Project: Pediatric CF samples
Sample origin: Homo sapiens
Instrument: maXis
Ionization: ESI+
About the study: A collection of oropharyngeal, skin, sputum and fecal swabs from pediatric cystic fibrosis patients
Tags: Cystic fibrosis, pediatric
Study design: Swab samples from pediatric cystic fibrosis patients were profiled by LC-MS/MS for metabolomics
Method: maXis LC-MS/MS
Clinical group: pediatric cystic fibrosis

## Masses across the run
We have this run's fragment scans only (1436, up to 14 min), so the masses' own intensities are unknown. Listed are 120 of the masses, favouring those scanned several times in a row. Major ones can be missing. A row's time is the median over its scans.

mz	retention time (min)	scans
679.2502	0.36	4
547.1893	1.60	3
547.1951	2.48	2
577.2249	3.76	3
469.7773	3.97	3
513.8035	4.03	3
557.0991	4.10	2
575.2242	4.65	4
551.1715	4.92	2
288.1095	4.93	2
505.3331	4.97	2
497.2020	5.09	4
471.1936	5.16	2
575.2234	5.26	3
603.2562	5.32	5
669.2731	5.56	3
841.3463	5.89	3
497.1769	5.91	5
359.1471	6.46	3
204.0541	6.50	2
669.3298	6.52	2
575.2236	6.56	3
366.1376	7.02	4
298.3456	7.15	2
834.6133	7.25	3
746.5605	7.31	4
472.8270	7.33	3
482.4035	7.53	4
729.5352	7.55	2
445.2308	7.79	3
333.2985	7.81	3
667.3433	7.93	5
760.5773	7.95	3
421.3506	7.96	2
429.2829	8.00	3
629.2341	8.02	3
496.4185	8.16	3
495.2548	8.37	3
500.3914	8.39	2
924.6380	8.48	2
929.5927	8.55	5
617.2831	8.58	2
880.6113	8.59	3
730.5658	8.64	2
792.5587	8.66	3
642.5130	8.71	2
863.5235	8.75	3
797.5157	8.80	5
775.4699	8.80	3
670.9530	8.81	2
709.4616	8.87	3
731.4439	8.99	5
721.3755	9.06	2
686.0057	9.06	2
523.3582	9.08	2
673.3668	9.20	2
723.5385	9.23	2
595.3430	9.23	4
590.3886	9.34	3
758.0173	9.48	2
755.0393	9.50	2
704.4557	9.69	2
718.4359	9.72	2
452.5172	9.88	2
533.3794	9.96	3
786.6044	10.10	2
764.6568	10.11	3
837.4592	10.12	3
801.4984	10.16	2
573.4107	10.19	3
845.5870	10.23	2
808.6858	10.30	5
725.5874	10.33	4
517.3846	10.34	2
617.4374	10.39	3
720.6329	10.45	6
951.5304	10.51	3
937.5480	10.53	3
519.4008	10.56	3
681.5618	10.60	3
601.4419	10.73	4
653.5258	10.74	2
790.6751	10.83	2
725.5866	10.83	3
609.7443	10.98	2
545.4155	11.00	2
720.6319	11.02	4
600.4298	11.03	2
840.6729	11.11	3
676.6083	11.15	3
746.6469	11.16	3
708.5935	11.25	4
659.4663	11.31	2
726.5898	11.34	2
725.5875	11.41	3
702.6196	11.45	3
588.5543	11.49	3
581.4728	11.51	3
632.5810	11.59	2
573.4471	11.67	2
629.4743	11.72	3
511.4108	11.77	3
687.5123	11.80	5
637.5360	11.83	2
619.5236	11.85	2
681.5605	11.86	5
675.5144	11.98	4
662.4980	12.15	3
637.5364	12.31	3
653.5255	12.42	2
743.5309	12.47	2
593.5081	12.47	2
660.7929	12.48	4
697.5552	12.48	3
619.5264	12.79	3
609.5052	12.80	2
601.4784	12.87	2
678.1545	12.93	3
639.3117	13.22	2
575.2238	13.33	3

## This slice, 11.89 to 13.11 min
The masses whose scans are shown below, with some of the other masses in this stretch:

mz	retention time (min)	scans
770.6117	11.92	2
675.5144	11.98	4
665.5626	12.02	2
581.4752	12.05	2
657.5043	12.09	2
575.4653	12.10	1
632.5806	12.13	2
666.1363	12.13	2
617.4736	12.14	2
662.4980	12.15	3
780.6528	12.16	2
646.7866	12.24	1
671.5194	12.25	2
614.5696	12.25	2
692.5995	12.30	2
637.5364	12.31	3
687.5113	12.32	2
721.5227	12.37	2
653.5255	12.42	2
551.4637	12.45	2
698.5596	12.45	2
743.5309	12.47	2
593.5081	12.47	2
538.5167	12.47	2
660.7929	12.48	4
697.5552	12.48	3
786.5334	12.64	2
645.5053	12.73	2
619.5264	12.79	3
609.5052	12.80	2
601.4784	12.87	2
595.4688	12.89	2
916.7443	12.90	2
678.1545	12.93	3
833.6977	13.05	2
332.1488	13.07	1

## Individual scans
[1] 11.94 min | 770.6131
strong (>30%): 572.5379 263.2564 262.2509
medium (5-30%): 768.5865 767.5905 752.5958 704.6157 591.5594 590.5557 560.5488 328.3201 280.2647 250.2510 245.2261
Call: [M+H]+ of HexCer 38:2;O3, C44H83NO9. Estimated probability 0.93.
Peak formulas, by exact mass:
- m/z 245.2261 C18H29+
- m/z 250.2510 C17H32N+
- m/z 262.2509 C18H32N+
- m/z 328.3201 C20H42NO2+
- m/z 572.5379 C38H70NO2+ (loss of C6H14O7)

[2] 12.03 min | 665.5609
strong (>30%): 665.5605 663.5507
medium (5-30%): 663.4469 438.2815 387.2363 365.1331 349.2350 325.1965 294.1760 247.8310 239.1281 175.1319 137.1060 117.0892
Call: Tentative composition C41H75O6+. What was isolated is the M+2 isotope of that ion. Estimated probability 0.58.

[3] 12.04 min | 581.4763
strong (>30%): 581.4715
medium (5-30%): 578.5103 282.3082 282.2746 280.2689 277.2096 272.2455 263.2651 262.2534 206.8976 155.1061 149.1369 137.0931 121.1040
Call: Tentative composition C33H66NaO6+. Another ion of the same compound would help confirm this.

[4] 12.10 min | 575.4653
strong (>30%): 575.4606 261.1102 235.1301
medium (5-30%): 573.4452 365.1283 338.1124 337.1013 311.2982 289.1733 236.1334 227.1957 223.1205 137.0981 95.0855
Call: Low-mass fragments fit 95.0855 C7H11+.

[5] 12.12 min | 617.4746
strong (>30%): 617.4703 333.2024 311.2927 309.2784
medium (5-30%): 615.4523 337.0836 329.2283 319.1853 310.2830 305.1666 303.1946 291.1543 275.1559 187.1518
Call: Unassigned.

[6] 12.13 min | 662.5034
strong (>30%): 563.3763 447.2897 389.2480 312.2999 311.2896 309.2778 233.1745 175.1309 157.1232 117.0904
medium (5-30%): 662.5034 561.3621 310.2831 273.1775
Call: Unassigned.

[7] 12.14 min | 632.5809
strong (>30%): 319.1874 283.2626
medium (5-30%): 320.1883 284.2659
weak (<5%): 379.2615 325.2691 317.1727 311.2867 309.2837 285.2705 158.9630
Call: [M+NH4]+ of C37H74O6; a weak lead is CCCCCCCCCCCCCCCC(=O)OCCOCCOCCOCCOCCCCCCCCCCCCC or something close to it. Estimated probability 0.51. Likely class: Fatty Acyls.
Candidates for C37H74O6 [M+NH4]+, with the chance of each:
- CCCCCCCCCCCCCCCC(=O)OCCOCCOCCOCCOCCCCCCCCCCCCC, p=0.39
- none of these, p=0.61
Peak formulas, by exact mass:
- m/z 283.2626 C18H35O2+

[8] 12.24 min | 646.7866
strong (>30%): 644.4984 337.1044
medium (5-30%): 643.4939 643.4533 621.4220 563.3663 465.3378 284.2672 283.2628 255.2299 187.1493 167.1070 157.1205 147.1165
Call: Low-mass fragments fit 167.1070 C10H15O2+, 147.1165 C11H15+.

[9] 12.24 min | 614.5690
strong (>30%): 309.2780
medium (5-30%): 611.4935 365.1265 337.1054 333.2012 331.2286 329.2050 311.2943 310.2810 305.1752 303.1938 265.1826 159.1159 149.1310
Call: Ion C37H76NO5+, likely [M+NH4]+ of C37H72O5; structure open. A better scan would help confirm this. Estimated probability 0.78.
Peak formulas, by exact mass:
- m/z 159.1159 C12H15+
- m/z 309.2780 C20H37O2+
- m/z 311.2943 C20H39O2+

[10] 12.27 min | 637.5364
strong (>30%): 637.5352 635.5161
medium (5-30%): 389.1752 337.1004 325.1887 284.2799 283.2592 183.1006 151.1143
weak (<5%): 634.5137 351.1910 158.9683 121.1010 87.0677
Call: Tentative composition C39H73O6+. A better scan would help confirm this.

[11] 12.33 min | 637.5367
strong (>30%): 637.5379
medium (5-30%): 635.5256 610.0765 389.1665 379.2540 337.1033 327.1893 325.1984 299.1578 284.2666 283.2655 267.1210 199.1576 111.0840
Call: Tentative composition C39H73O6+. A better scan would help confirm this.

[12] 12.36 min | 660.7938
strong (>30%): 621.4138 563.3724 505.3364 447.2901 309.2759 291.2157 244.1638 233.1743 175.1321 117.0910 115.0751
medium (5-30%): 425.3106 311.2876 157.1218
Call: Low-mass fragments fit 157.1218 C9H17O2+, 117.0910 C6H13O2+, 115.0751 C6H11O2+.

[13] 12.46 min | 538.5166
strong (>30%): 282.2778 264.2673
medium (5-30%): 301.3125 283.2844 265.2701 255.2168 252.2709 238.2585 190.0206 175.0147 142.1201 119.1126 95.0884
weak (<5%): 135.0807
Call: Level 3: Cer 18:1;O2/16:0 | C34H67NO3 | [M+H]+.
Peak formulas, by exact mass:
- m/z 135.0807 C9H11O+
- m/z 264.2673 C18H34N+
- m/z 282.2778 C18H36NO+

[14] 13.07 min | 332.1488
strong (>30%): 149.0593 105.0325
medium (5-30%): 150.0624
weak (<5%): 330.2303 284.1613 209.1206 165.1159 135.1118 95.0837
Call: Diethylene glycol dibenzoate, O=C(OCCOCCOC(=O)c1ccccc1)c1ccccc1; C18H18O5, [M+NH4]+. No standard was run. Estimated probability 0.96.
Candidates for C18H18O5 [M+NH4]+, with the chance of each:
- Diethylene glycol dibenzoate, O=C(OCCOCCOC(=O)c1ccccc1)c1ccccc1, p=0.96
- none of these, p=0.04
Peak formulas, by exact mass:
- m/z 105.0325 C7H5O+ benzoyl
- m/z 149.0593 C9H9O2+ (piece *CCOC(=O)c1ccccc1)

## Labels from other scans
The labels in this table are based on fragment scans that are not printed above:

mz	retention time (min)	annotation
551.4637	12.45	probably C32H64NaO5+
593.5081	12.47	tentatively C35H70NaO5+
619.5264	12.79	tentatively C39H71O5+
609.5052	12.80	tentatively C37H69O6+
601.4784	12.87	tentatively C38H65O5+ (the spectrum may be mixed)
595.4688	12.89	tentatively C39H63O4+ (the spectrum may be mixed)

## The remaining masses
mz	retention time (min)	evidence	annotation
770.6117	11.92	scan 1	HexCer 38:2;O3, C44H83NO9 [M+H]+
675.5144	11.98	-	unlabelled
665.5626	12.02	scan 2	perhaps an isotope peak of C41H75O6+
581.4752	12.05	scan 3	tentatively C33H66NaO6+
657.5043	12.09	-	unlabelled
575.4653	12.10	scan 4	unlabelled
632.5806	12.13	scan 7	tentatively CCCCCCCCCCCCCCCC(=O)OCCOCCOCCOCCOCCCCCCCCCCCCC or an isomer, C37H74O6 [M+NH4]+, usually a lab contaminant
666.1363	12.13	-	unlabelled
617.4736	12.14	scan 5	unlabelled
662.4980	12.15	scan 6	unlabelled
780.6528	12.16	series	likely a PEG-type polymer or detergent, in a series 44.026 Da apart in neutral mass
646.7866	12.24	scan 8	unlabelled
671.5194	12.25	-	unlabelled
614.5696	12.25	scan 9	probably C37H72O5 [M+NH4]+
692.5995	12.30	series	likely a PEG-type polymer or detergent, in a series 44.026 Da apart in neutral mass
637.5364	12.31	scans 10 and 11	tentatively C39H73O6+
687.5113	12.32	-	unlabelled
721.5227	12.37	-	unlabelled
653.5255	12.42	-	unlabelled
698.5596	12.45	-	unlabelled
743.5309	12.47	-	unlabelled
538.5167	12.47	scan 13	Cer 18:1;O2/16:0, C34H67NO3 [M+H]+
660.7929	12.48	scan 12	unlabelled
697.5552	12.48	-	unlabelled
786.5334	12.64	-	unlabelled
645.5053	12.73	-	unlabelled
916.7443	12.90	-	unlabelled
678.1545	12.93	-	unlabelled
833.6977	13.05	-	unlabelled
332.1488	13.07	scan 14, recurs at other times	Diethylene glycol dibenzoate, C18H18O5 [M+NH4]+, usually a lab contaminant (perhaps background, or a peak's tail)